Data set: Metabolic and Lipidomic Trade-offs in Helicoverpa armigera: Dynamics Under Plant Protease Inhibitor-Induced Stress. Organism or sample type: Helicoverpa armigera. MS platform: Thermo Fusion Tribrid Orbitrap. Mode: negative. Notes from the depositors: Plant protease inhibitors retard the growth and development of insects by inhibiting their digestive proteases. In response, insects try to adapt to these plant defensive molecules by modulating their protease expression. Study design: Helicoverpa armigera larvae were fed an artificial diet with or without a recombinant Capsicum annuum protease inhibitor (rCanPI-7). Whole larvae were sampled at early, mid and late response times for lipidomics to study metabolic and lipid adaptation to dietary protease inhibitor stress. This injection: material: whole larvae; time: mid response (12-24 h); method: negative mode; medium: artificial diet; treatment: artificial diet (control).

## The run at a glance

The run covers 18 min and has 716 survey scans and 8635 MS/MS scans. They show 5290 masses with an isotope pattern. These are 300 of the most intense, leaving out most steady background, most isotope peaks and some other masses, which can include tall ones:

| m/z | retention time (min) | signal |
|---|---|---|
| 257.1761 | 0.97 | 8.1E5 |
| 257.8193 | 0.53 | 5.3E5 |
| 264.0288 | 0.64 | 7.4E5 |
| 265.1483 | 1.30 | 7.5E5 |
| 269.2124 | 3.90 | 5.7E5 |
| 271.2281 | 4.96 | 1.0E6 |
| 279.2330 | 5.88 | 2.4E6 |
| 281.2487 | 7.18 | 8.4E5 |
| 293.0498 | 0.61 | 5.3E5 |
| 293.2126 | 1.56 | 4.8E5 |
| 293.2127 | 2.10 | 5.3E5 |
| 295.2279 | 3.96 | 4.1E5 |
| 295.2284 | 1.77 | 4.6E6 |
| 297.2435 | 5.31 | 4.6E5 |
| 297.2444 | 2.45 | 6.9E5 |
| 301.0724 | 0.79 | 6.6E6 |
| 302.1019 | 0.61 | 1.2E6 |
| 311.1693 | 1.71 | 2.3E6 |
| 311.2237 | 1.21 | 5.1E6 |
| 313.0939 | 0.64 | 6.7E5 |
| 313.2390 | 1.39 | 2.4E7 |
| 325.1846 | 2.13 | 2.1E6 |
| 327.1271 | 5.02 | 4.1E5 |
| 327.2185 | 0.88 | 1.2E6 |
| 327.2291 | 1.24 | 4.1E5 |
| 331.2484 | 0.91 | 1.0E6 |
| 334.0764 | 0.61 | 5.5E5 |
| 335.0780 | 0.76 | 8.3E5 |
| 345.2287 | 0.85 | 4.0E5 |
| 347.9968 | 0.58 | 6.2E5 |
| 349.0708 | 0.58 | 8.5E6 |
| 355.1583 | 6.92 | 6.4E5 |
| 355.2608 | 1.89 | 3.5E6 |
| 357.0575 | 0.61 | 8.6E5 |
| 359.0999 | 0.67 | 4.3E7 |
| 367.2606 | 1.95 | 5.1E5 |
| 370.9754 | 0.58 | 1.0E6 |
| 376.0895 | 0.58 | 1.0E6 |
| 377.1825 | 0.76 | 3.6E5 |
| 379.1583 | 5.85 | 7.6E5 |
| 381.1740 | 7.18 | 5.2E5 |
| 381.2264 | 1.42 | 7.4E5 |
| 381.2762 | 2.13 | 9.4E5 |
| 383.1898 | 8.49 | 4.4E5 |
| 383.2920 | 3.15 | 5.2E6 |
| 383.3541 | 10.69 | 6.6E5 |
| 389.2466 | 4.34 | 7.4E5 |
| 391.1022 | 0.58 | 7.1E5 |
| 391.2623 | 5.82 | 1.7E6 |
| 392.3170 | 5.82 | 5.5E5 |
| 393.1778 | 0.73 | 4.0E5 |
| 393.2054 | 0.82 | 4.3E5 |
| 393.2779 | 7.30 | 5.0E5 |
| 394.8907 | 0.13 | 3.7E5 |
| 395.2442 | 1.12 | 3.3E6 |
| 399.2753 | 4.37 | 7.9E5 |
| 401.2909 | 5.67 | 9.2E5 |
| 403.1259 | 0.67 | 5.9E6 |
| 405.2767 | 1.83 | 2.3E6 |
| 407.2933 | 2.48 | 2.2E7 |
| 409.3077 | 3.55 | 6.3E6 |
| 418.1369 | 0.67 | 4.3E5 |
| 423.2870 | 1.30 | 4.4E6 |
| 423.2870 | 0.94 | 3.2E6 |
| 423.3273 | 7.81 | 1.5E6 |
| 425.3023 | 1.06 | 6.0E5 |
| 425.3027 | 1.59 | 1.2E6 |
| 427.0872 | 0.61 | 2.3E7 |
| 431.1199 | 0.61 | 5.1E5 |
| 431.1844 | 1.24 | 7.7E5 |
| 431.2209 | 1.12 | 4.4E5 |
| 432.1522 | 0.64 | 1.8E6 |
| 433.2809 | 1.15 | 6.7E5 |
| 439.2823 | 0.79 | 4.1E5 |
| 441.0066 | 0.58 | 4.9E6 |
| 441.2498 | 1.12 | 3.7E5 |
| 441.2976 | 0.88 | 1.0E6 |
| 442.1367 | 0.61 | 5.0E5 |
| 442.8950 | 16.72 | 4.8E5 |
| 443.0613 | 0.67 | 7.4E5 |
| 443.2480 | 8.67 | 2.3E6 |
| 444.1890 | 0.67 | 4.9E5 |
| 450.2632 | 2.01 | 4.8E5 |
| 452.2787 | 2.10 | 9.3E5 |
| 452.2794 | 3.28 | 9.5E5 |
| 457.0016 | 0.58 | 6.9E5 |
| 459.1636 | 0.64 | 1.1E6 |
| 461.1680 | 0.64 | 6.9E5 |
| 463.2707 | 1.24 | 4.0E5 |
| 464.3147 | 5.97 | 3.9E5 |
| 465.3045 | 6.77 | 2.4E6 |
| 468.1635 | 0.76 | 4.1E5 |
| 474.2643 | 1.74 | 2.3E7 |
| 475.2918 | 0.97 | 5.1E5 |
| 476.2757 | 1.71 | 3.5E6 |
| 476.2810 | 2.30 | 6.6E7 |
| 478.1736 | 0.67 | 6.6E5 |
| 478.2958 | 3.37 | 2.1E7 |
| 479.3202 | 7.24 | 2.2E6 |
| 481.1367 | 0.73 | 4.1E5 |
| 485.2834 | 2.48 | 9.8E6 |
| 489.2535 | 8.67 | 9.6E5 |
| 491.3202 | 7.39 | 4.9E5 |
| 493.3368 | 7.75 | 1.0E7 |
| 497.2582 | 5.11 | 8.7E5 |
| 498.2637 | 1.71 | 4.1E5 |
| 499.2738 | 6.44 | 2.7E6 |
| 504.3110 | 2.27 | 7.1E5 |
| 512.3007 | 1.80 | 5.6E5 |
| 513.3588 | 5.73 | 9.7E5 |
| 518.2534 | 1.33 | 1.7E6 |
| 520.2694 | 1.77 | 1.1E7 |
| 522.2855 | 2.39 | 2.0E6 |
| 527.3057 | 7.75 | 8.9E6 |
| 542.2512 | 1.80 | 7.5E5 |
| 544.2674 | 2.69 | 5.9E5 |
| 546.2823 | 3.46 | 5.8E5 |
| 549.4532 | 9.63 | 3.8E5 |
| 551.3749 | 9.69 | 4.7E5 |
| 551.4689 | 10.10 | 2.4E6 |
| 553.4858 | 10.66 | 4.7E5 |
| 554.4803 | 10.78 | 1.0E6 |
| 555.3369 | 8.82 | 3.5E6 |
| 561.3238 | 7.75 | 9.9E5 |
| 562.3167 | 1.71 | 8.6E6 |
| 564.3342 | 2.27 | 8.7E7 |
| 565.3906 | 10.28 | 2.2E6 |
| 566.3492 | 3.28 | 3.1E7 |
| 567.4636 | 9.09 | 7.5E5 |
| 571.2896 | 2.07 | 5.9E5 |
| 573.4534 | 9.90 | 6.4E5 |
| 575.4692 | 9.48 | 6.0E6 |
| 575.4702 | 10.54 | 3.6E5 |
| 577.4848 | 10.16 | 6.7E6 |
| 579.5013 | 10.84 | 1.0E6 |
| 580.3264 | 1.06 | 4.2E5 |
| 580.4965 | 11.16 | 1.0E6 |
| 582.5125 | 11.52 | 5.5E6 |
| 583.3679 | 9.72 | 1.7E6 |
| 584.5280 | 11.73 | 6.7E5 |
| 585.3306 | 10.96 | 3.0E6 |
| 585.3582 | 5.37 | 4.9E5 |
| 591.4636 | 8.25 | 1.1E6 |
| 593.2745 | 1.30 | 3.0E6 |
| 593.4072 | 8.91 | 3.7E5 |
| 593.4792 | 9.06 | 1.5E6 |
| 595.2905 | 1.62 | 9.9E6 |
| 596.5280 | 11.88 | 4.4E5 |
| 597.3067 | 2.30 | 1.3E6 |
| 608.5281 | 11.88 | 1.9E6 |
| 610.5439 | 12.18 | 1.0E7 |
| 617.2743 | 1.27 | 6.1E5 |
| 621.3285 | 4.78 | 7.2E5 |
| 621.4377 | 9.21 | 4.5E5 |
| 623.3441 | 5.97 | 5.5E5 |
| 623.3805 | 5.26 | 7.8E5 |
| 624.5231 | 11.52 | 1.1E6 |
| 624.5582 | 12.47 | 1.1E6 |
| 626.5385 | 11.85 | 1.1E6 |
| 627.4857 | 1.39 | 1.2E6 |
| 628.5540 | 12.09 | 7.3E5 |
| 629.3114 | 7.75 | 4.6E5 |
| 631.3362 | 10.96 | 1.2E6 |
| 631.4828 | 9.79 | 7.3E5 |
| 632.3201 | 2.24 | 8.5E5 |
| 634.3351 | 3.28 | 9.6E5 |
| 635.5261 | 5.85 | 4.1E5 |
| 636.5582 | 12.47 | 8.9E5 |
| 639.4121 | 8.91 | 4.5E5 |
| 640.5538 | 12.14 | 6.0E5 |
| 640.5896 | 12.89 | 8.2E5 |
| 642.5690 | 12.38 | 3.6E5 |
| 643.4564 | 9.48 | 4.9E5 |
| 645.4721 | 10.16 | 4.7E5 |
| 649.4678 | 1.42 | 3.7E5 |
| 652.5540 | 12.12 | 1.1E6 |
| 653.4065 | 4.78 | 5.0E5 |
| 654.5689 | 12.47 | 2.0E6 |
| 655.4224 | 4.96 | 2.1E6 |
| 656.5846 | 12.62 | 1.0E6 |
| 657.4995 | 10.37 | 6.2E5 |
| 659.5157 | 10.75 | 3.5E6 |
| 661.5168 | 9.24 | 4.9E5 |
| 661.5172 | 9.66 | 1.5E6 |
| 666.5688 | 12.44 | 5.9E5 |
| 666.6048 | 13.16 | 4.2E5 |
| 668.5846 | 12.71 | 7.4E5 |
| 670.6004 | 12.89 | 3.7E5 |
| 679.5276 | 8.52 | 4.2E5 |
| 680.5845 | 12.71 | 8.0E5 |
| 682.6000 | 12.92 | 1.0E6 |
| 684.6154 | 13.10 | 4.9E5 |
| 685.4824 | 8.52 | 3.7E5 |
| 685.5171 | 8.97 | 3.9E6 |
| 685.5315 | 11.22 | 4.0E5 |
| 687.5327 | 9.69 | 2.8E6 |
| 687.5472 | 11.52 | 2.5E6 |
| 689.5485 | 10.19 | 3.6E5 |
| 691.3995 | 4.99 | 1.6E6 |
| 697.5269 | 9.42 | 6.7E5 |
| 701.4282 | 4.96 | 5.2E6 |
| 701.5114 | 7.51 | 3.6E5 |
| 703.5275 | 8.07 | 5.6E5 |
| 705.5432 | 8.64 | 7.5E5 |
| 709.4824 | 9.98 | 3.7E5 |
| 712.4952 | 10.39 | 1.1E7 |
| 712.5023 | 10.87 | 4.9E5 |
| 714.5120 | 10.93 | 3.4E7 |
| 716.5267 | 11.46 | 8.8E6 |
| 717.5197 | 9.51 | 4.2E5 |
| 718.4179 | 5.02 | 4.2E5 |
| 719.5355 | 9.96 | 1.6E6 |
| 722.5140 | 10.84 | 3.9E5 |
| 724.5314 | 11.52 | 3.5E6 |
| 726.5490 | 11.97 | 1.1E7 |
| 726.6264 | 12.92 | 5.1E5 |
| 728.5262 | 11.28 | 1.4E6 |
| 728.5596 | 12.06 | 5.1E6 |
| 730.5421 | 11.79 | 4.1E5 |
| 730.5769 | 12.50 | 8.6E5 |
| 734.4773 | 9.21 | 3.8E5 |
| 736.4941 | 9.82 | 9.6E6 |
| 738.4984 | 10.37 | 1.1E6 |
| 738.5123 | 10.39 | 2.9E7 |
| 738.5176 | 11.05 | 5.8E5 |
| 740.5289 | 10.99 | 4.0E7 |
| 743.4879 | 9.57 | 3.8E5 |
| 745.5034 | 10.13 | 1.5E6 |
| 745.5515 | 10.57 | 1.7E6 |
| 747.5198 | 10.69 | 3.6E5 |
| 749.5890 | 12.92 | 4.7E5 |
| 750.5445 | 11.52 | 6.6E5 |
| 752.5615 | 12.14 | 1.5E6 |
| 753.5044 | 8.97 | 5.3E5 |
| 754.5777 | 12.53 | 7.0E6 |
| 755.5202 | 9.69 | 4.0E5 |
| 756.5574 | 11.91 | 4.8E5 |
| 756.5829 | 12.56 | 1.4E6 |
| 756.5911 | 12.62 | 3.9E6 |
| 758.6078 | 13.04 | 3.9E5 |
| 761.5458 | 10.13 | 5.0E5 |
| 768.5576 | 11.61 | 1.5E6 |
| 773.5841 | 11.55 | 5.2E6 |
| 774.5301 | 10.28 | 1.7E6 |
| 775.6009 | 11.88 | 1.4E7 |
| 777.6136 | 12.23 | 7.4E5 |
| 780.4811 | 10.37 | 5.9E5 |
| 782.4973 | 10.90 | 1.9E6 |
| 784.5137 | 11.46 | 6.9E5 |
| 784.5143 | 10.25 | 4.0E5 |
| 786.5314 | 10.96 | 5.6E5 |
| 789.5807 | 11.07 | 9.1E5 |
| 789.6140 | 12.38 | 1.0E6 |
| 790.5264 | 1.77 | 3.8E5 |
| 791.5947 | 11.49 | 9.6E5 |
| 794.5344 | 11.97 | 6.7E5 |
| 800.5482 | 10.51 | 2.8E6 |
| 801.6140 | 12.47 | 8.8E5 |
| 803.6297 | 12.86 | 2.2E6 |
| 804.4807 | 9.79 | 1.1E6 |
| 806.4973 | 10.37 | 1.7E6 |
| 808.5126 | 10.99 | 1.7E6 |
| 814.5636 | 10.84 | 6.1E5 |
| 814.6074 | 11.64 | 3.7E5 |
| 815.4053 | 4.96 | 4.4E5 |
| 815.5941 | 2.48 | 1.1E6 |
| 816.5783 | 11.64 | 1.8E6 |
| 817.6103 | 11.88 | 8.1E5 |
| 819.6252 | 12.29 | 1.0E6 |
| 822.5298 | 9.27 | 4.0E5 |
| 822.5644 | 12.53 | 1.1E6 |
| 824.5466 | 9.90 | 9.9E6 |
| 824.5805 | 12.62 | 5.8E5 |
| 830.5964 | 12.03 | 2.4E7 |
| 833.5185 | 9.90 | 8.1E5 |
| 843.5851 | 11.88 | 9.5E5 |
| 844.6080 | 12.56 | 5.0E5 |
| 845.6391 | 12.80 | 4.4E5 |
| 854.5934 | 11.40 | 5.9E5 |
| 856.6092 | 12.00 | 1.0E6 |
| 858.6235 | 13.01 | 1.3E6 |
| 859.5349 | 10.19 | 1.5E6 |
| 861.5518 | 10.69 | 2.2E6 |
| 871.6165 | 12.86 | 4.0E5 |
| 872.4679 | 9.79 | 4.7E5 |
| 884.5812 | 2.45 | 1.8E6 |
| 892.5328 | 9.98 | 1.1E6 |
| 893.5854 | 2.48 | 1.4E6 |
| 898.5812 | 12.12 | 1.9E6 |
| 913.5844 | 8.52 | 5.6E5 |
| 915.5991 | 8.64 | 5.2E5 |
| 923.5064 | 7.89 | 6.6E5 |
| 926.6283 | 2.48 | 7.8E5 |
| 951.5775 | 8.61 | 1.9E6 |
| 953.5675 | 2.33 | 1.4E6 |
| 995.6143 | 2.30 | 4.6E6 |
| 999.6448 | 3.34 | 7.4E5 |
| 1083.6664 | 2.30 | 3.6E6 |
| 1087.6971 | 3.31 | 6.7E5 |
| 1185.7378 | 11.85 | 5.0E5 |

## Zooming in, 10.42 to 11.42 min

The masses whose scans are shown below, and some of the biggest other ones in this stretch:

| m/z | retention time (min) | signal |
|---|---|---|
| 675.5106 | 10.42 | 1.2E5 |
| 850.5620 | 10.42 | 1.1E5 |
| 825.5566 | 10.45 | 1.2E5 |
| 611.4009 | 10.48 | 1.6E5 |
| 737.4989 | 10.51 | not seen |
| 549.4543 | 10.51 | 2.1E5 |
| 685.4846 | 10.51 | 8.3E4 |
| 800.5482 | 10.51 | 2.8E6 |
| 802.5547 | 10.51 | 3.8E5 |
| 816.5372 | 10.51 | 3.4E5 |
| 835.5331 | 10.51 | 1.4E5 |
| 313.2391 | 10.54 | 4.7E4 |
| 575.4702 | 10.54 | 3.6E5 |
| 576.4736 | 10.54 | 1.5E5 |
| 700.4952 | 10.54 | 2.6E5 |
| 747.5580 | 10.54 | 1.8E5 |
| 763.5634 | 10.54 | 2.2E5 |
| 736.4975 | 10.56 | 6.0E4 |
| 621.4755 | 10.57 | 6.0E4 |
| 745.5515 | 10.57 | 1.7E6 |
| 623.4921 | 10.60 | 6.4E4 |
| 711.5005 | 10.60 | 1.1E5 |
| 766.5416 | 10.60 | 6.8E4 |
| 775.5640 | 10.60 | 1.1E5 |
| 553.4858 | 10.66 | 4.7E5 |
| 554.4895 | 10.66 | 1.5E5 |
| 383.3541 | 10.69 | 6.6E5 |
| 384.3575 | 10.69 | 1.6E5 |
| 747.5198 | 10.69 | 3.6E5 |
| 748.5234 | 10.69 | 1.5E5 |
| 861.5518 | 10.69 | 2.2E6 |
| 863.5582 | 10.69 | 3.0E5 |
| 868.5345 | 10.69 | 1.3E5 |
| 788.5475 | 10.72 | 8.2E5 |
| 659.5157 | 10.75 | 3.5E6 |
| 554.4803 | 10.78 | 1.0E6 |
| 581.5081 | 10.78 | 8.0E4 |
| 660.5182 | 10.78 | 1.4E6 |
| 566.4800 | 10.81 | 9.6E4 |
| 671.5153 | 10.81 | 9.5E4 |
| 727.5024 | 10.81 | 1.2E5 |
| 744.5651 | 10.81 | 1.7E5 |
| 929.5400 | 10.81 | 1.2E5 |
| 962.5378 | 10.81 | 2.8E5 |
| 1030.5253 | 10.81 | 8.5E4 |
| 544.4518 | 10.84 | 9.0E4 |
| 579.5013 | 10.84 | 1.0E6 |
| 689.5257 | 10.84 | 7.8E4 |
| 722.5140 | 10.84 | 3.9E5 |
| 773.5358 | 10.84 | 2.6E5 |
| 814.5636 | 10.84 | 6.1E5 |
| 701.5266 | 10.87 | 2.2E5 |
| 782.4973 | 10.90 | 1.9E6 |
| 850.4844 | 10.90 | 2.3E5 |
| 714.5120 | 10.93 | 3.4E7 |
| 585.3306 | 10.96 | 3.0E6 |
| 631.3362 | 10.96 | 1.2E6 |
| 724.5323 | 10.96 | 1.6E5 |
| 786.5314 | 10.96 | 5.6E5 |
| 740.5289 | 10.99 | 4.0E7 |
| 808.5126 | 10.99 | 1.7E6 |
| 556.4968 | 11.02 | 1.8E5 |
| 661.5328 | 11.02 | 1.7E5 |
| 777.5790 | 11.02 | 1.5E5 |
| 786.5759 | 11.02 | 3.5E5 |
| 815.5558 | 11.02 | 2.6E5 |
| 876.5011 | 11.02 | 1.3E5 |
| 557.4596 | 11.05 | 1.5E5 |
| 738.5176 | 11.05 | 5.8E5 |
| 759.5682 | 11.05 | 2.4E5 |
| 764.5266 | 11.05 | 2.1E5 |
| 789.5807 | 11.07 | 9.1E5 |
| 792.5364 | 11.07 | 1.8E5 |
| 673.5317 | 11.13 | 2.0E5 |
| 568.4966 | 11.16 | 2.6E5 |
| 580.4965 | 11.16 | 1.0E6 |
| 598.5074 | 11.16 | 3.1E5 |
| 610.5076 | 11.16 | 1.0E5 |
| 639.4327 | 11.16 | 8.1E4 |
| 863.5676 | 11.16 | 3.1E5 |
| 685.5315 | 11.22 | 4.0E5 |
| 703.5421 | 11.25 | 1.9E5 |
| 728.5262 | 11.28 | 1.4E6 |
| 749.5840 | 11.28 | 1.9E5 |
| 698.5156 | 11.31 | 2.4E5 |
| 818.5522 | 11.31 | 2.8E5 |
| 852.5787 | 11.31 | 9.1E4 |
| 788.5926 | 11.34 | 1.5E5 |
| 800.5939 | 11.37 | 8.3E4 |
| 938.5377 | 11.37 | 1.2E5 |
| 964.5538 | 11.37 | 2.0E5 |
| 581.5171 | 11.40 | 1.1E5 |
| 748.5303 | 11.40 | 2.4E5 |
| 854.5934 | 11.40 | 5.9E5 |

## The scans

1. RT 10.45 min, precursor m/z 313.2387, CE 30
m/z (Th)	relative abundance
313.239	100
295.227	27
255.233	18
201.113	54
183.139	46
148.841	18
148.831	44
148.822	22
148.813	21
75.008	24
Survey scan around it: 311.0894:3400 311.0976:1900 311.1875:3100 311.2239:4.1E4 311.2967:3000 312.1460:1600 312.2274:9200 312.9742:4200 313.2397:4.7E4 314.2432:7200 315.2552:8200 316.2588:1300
Losses from the precursor: H2O to 295.227. Assigned product ions: 295.227 C18H31O3-, 201.113 C10H17O4-, 183.139 C11H19O2-, 75.008 C2H3O3-. C18H33O4-; most likely C18H34O4 as [M-H]-. No structure assigned. (p = 0.99)

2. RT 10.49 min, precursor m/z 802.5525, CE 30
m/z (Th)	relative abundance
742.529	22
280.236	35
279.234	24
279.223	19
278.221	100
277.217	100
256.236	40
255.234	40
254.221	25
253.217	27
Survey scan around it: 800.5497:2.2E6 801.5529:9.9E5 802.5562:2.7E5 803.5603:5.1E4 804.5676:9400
Losses from the precursor: C2H4O2 to 742.529. The ion is C43H79NO10P-. What was isolated is the M+2 isotope of that ion.

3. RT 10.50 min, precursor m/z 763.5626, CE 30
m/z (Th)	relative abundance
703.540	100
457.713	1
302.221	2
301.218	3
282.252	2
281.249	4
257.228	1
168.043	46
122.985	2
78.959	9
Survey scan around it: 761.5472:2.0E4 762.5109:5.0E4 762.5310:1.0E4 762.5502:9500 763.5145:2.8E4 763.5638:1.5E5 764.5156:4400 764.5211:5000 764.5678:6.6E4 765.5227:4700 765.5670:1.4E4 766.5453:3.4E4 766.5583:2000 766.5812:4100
Losses from the precursor: C2H4O2 to 703.540. Fragment formulas: 703.540 C38H76N2O7P-, 281.249 C18H33O2-, 168.043 C4H11NO4P-, 78.959 O3P-. C40H80N2O9P-; most likely C39H79N2O7P as [M+HCOO]-. No structure assigned. (p = 0.90)

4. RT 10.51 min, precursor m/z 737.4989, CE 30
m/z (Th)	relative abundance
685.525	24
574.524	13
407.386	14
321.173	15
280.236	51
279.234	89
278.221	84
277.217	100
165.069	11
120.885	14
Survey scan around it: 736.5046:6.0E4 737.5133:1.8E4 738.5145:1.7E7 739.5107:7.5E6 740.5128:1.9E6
Lipid PE 36:5 (C41H72NO8P, [M-H]-); chains and positions are not fixed. What was isolated is the M+1 isotope of that ion. (p = 0.93)

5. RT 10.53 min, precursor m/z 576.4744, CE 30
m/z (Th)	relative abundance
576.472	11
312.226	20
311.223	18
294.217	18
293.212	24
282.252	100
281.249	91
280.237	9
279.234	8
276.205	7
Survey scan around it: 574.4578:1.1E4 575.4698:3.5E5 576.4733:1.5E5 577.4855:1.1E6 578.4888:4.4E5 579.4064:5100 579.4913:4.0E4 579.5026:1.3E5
Tentative composition C36H63O5-. What was isolated is the M+1 isotope of that ion.

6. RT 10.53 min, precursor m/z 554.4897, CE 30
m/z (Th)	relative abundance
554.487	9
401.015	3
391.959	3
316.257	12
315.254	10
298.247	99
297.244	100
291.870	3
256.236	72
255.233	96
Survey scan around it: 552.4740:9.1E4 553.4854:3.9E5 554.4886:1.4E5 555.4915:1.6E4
The ion is C34H65O5-. What was isolated is the M+1 isotope of that ion. (p = 0.92)

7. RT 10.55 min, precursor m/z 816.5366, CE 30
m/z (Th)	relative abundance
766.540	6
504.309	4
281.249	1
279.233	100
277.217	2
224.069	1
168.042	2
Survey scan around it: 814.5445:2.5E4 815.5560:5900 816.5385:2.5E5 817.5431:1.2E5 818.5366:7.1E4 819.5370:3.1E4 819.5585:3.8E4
Tentative composition C44H80ClNO8P-. (p = 0.66)

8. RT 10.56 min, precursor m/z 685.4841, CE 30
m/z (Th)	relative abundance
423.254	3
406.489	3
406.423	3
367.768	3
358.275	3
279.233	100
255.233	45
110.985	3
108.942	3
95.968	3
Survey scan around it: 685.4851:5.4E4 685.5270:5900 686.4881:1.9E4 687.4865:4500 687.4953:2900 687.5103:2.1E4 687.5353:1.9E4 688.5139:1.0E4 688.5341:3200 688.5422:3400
Fragments: 279.233 C18H31O2-, 255.233 C16H31O2-. C38H70O8P-; most likely C38H71O8P as [M-H]-. No structure assigned. (p = 0.97). Class: Glycerophospholipids.
Candidates for C38H71O8P [M-H]-, with the chance of each:
- CCCCCC=CCC=CCCCCCCCC(=O)OCC(COP(=O)(O)OC)OC(=O)CCCCCCCCCCCCCCC (in silico) 0.13
- CCCCCCC=CCCCCCCCC(=O)OCC(COP(=O)(O)OC)OC(=O)CCCCCCCC=CCCCCCCCC 0.11
- CCCCCCCC=CCCCCCCCC(=O)OCC(COP(=O)(O)OC)OC(=O)CCCCCCCC=CCCCCCCC 0.04
- not listed 0.72

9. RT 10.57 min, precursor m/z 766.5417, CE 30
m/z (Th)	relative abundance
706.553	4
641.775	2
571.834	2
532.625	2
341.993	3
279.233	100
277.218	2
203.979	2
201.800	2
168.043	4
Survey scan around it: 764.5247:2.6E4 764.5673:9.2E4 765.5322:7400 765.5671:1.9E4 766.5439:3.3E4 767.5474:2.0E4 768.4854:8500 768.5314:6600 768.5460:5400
The ion is C43H77NO8P-. (p = 0.94) Class: Glycerophospholipids. This scan alone may not settle the call.

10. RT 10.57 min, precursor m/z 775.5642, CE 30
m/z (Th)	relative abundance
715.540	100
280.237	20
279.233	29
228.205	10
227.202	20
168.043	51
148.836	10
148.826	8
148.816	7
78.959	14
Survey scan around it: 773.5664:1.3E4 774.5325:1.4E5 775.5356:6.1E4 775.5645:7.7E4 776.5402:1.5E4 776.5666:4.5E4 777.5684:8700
Losses from the precursor: C2H4O2 to 715.540. Fragments: 715.540 C39H76N2O7P-, 279.233 C18H31O2-, 168.043 C4H11NO4P-. Likely the lipid SM 35:2;O3 (C40H79N2O7P, [M+HCOO]-). (p = 0.81)

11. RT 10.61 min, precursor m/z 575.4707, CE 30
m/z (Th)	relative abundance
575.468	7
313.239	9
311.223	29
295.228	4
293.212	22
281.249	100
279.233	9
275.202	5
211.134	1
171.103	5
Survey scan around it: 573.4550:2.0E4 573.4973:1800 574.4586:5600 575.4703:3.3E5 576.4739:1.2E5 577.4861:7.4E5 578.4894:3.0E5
Assigned ions: 311.223 C18H31O4-, 293.212 C18H29O3-, 281.249 C18H33O2-. Tentative composition C36H63O5-. (p = 0.84)

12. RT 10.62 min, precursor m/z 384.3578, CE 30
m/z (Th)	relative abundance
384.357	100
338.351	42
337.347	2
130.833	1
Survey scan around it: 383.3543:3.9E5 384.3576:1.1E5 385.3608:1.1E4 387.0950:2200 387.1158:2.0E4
Losses from the precursor: CH2O2 to 338.351. The ion is C24H47O3-. What was isolated is the M+1 isotope of that ion.

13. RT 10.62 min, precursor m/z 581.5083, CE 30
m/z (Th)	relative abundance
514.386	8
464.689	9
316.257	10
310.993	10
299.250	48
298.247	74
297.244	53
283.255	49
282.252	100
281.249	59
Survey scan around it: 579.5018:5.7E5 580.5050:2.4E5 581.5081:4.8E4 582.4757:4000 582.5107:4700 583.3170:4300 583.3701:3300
Tentative composition C36H67O5-. What was isolated is the M+2 isotope of that ion.

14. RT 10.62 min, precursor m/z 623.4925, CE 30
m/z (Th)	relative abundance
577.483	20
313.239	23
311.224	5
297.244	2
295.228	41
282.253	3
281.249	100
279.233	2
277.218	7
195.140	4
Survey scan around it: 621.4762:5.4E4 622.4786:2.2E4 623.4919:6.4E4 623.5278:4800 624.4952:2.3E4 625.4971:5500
Peaks explained: 313.239 C18H33O4-, 295.228 C18H31O3-, 281.249 C18H33O2-. Tentative composition C37H67O7-. (p = 0.82)

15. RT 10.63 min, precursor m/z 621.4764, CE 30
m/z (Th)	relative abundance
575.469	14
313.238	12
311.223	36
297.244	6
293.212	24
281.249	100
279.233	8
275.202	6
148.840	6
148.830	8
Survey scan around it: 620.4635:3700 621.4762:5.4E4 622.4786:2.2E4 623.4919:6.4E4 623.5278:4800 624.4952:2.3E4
Losses from the precursor: CH2O2 to 575.469. Assigned product ions: 575.469 C36H63O5-, 311.223 C18H31O4-, 293.212 C18H29O3-, 281.249 C18H33O2-. Tentative composition C37H65O7-. (p = 0.85)

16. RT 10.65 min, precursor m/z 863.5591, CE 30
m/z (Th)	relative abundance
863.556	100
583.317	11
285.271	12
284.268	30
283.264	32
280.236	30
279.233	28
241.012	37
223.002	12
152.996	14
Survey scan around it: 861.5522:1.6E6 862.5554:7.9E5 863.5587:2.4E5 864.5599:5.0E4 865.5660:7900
Likely the lipid PI 36:2 (C45H83O13P, [M-H]-). What was isolated is the M+2 isotope of that ion. (p = 0.81)

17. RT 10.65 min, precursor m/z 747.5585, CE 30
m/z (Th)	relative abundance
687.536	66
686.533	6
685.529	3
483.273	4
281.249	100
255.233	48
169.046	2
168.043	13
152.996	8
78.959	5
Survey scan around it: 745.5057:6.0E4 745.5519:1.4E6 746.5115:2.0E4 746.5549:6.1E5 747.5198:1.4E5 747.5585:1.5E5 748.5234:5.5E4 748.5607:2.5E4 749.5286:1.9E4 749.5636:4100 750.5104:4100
Losses from the precursor: C2H4O2 to 687.536. Likely the lipid SM 34:2;O2 (C39H77N2O6P, [M+HCOO]-). What was isolated is the M+2 isotope of that ion. (p = 0.77)

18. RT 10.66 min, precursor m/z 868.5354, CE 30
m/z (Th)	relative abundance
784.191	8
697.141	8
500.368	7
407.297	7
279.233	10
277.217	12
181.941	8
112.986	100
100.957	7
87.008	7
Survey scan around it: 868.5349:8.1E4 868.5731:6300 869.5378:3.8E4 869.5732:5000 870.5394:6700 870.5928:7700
Tentative composition C46H79NO12P-. This scan alone may not settle the call. Much of the strong signal is not assigned to this ion.

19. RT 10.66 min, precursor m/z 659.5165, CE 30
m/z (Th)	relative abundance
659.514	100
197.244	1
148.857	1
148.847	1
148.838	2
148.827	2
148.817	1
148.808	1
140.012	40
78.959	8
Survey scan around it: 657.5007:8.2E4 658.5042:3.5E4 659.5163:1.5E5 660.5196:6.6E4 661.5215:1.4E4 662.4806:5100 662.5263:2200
C36H72N2O6P-; most likely C36H73N2O6P as [M-H]-. No structure assigned. (p = 0.92) Class: Organic phosphoric acids and derivatives. This scan alone may not settle the call.

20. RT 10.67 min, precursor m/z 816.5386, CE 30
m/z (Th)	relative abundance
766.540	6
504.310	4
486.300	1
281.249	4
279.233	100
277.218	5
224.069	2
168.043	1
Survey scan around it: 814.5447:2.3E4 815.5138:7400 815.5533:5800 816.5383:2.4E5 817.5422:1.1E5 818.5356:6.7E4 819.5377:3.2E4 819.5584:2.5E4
Peaks explained: 279.233 C18H31O2-, 277.218 C18H29O2-. Tentative composition C44H80ClNO8P-. (p = 0.66)

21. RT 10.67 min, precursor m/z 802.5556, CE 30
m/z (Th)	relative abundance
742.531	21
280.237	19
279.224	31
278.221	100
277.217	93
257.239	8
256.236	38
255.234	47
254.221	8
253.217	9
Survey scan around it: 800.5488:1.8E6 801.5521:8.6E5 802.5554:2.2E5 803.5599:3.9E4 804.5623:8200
Losses from the precursor: C2H4O2 to 742.531. Tentative composition C43H79NO10P-. What was isolated is the M+2 isotope of that ion.

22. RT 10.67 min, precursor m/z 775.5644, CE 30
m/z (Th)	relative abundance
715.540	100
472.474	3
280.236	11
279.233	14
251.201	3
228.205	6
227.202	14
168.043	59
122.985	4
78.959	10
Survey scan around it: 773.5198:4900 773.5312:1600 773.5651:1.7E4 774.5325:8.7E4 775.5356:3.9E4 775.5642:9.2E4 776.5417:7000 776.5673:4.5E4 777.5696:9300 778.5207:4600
Losses from the precursor: C2H4O2 to 715.540. Assigned product ions: 715.540 C39H76N2O7P-, 279.233 C18H31O2-, 227.202 C14H27O2-, 168.043 C4H11NO4P-. Likely the lipid SM 35:2;O3 (C40H79N2O7P, [M+HCOO]-). (p = 0.83)

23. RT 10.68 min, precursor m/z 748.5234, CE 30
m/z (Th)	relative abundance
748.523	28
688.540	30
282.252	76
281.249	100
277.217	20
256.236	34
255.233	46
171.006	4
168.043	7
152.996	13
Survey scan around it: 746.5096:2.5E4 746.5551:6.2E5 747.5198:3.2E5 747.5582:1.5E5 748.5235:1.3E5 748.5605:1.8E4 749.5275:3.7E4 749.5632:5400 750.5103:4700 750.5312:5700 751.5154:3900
Tentative composition C40H76O10P-.

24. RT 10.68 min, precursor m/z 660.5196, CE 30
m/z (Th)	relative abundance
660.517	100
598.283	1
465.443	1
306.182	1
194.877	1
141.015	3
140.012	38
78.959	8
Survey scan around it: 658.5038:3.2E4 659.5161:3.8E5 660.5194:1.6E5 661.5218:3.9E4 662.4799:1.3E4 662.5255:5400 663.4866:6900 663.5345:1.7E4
Likely the lipid PE-Cer 34:1;O2 (C36H73N2O6P, [M-H]-). What was isolated is the M+1 isotope of that ion. (p = 0.83)

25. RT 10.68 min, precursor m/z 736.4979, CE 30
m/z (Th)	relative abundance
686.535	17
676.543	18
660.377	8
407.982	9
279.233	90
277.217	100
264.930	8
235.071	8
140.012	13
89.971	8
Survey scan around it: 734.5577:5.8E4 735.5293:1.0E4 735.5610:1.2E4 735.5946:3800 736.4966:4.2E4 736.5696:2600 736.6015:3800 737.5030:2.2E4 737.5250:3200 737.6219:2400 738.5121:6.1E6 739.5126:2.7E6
Tentative formulas, best first: C41H70NO10- 0.10. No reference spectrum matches.

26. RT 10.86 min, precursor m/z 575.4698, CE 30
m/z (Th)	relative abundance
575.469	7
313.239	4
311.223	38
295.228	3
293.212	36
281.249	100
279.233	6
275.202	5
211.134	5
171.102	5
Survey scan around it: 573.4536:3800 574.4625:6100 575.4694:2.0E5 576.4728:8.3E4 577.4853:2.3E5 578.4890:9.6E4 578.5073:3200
Peaks explained: 311.223 C18H31O4-, 293.212 C18H29O3-, 281.249 C18H33O2-. Tentative composition C36H63O5-. (p = 0.84)

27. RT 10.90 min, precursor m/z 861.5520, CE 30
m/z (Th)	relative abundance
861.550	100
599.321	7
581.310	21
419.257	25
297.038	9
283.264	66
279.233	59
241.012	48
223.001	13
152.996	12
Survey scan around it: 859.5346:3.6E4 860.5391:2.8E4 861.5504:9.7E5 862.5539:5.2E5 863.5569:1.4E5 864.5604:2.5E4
Assigned product ions: 419.257 C21H40O6P-, 283.264 C18H35O2-, 279.233 C18H31O2-, 241.012 C6H10O8P-. [M-H]- of PI 18:0_18:2, C45H83O13P (rule-based lipid annotation).

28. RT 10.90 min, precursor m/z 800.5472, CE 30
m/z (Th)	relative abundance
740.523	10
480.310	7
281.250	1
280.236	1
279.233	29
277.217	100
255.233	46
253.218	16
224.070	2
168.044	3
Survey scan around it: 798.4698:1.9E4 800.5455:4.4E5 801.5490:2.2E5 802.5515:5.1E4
Assigned product ions: 279.233 C18H31O2-, 277.217 C18H29O2-, 255.233 C16H31O2-. [M+HCOO]- of PC 34:3, C42H78NO8P (rule-based lipid annotation). Only the total of carbons and double bonds is known.

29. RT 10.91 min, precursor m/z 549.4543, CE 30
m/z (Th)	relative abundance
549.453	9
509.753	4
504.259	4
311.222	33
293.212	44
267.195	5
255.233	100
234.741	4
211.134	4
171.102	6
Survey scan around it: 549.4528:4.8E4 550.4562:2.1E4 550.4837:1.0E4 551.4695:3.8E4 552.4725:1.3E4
Assigned product ions: 311.222 C18H31O4-, 293.212 C18H29O3-, 255.233 C16H31O2-. The ion is C34H61O5-. (p = 1.00)

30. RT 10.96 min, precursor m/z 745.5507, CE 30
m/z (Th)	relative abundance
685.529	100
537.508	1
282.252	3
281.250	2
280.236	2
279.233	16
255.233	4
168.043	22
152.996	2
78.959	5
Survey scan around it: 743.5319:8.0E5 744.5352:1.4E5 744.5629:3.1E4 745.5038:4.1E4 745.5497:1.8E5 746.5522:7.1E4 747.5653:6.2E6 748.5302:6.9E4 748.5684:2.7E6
Fragment formulas: 685.529 C38H74N2O6P-, 279.233 C18H31O2-, 168.043 C4H11NO4P-, 78.959 O3P-. Lipid: SM 34:2;O2 (C39H77N2O6P, [M+HCOO]-).

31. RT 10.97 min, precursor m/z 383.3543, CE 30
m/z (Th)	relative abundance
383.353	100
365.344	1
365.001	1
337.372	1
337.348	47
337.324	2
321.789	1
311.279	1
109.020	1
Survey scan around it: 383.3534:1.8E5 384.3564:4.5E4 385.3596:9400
The ion is C24H47O3-. (p = 1.00)

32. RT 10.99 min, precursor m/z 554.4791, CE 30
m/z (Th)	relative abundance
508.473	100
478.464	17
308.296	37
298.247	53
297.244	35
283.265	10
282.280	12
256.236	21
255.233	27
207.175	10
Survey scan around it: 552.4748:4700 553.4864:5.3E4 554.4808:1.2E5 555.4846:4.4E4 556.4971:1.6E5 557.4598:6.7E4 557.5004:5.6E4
Peaks explained: 508.473 C32H62NO3-, 308.296 C20H38NO-, 297.244 C18H33O3-, 255.233 C16H31O2-. The ion is C33H64NO5-. (p = 1.00) Class: Sphingolipids.

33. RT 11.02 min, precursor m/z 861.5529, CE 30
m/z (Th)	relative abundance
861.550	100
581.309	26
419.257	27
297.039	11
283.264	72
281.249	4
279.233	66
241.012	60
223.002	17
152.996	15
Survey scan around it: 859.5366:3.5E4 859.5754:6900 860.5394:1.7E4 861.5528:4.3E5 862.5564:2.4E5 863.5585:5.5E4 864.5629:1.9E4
Peaks explained: 283.264 C18H35O2-, 279.233 C18H31O2-. PI 18:0_18:2, C45H83O13P, [M-H]-; phosphatidylinositol by its class-specific fragments.

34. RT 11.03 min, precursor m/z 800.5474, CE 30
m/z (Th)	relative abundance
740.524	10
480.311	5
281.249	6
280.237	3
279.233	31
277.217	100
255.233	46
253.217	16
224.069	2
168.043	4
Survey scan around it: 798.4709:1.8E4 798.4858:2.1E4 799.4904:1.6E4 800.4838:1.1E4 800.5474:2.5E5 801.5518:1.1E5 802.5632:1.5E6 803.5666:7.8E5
Fragments: 277.217 C18H29O2-, 255.233 C16H31O2-. PC 34:3, C42H78NO8P, [M+HCOO]-; phosphatidylcholine by its class-specific fragments.

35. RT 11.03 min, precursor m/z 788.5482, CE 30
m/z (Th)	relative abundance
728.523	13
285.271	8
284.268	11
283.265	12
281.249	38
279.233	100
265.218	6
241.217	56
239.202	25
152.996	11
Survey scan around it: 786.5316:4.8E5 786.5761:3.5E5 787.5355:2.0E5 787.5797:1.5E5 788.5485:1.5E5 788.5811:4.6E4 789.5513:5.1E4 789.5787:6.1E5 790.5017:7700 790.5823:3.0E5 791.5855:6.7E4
Assigned ions: 279.233 C18H31O2-, 241.217 C15H29O2-. Lipid: PC 33:2 (C41H78NO8P, [M+HCOO]-).

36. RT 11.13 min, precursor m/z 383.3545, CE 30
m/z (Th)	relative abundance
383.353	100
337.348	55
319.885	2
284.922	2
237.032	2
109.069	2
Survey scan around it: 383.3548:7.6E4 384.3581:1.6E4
The ion is C24H47O3-. (p = 0.99)

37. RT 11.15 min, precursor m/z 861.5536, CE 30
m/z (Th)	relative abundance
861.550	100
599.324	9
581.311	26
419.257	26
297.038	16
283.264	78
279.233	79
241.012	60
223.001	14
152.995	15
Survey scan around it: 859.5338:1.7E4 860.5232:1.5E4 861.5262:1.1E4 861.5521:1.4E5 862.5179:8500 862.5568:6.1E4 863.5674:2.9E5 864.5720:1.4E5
Fragment formulas: 283.264 C18H35O2-, 279.233 C18H31O2-. phosphatidylinositol; PI 18:0_18:2; C45H83O13P; [M-H]-.

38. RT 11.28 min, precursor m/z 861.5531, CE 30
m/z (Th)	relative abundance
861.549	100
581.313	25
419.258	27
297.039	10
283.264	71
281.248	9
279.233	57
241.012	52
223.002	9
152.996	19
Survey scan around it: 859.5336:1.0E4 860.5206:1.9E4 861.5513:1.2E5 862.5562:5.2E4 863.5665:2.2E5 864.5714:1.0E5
Fragments: 283.264 C18H35O2-, 281.248 C18H33O2-, 279.233 C18H31O2-, 241.012 C6H10O8P-, 223.002 C6H8O7P-, 152.996 C3H6O5P-. Fragments are those of a phosphatidylinositol. Mass fits PI 18:0_18:2, C45H83O13P, as [M-H]-.

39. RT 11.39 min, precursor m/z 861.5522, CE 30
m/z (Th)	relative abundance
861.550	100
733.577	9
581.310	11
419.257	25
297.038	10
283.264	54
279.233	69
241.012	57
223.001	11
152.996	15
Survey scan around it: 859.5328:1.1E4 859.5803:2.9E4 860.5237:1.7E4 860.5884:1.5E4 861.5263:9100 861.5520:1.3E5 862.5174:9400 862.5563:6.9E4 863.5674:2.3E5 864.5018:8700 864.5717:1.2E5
Fragments: 419.257 C21H40O6P-, 283.264 C18H35O2-, 279.233 C18H31O2-, 241.012 C6H10O8P-, 223.001 C6H8O7P-, 152.996 C3H6O5P-. The fragments point to phosphatidylinositol: PI 18:0_18:2, C45H83O13P, [M-H]-.

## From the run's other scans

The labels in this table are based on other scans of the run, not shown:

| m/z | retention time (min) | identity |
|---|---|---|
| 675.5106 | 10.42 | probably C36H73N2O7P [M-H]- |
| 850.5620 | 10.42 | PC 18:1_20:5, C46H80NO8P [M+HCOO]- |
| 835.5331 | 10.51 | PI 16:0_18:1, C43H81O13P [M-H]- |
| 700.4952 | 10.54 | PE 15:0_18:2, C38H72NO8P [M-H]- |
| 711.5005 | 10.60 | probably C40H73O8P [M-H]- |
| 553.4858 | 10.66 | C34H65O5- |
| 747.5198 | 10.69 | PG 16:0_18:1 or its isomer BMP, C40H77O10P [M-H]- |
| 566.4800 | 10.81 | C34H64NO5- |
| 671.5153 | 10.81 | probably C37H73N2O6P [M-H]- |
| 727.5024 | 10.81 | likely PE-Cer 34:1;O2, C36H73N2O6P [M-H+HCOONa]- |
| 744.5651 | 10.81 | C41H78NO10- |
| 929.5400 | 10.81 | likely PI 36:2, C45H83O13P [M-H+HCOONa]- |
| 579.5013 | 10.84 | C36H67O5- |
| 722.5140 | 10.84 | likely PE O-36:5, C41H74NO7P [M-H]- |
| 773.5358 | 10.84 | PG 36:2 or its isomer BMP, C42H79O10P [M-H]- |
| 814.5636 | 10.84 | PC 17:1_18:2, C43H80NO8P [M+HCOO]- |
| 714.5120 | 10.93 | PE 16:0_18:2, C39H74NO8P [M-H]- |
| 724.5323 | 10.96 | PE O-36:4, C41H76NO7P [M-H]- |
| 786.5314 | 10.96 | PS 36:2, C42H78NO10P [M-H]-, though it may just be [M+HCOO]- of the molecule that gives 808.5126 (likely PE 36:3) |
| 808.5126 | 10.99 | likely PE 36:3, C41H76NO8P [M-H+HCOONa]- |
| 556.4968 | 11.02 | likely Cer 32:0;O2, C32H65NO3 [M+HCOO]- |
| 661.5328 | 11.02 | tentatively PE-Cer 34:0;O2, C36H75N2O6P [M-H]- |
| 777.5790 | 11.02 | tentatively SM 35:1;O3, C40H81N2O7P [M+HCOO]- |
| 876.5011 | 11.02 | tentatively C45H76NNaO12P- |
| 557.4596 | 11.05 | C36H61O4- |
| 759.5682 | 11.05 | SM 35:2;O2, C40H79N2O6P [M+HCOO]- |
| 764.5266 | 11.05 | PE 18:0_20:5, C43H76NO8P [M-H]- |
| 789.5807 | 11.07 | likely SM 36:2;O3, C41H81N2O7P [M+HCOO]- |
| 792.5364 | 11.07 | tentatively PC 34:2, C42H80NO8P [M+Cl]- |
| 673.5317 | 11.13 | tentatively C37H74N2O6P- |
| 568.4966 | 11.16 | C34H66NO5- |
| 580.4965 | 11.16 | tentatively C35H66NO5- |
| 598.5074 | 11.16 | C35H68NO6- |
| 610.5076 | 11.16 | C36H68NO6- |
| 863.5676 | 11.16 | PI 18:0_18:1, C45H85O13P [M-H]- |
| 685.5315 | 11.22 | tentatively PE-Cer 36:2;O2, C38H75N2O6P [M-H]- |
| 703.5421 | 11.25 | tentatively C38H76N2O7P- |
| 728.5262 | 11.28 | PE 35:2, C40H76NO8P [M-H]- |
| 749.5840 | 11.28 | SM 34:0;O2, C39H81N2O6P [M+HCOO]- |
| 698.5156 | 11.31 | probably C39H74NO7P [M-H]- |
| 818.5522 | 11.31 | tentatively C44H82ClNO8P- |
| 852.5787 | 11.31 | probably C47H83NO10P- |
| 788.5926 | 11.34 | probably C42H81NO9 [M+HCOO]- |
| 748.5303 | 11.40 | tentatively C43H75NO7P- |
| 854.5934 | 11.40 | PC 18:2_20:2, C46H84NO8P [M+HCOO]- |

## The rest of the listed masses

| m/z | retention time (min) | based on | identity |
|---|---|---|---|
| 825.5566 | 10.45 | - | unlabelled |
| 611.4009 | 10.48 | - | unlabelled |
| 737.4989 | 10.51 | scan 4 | perhaps an isotope peak of C41H71NO8P- (not in the survey scan, so doubtful) |
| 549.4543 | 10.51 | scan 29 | C34H61O5- |
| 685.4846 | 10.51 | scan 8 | probably C38H71O8P [M-H]- |
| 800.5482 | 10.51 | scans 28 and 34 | PC 34:3, C42H78NO8P [M+HCOO]- |
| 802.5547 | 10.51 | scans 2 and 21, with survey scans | probably an isotope peak of 800.5482 |
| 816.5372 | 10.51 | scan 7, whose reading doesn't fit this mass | unlabelled |
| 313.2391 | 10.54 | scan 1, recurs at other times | probably C18H34O4 [M-H]- (perhaps background, or a peak's tail) |
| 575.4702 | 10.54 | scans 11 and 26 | tentatively C36H63O5- |
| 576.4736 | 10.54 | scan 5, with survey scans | probably an isotope peak of 575.4702 |
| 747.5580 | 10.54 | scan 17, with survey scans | probably an isotope peak of 745.5515 |
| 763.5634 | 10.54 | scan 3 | probably C39H79N2O7P [M+HCOO]- |
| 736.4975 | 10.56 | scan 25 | unlabelled |
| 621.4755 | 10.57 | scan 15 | tentatively C37H65O7- |
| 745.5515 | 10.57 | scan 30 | SM 34:2;O2, C39H77N2O6P [M+HCOO]- |
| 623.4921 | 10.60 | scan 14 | tentatively C37H67O7- |
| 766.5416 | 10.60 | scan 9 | probably C43H77NO8P- |
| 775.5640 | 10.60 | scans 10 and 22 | likely SM 35:2;O3, C40H79N2O7P [M+HCOO]- |
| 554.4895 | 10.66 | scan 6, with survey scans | probably an isotope peak of 553.4858 |
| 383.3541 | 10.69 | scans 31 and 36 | C24H47O3- |
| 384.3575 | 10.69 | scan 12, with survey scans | probably an isotope peak of 383.3541 |
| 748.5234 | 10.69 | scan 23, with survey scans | probably an isotope peak of 747.5198 |
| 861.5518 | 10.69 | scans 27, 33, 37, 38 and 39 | PI 18:0_18:2, C45H83O13P [M-H]- |
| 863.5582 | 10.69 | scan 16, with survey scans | probably an isotope peak of 861.5518 |
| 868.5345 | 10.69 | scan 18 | tentatively C46H79NO12P- (the spectrum may be mixed) |
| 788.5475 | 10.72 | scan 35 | PC 33:2, C41H78NO8P [M+HCOO]- |
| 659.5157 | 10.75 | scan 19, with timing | probably [M-H]- of the molecule that gives 727.5024 (likely PE-Cer 34:1;O2) |
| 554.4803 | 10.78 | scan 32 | C33H64NO5- |
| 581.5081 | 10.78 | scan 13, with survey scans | probably an isotope peak of 579.5013 |
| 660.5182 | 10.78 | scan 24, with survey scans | probably an isotope peak of 659.5157 |
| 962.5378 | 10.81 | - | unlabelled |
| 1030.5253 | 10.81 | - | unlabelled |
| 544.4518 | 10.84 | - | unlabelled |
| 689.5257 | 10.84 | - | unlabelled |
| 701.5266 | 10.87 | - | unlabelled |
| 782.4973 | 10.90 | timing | probably [M-H+HCOONa]- of the molecule that gives 714.5120 (PE 16:0_18:2) |
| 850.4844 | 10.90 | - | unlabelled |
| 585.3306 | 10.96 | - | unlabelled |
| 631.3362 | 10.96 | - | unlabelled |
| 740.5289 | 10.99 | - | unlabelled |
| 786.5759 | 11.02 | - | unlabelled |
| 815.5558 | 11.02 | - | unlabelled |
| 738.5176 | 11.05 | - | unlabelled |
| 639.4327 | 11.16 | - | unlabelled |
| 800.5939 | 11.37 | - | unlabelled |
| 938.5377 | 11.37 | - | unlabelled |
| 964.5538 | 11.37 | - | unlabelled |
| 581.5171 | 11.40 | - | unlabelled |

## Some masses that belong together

- At 10.81 min, 2 masses probably come from one molecule, likely PE-Cer 34:1;O2 (C36H73N2O6P): 727.5024 [M-H+HCOONa]- and 659.5157 [M-H]-.
- At 10.93 min, 2 masses probably come from one molecule, PE 16:0_18:2 (C39H74NO8P): 714.5120 [M-H]- and 782.4973 [M-H+HCOONa]-.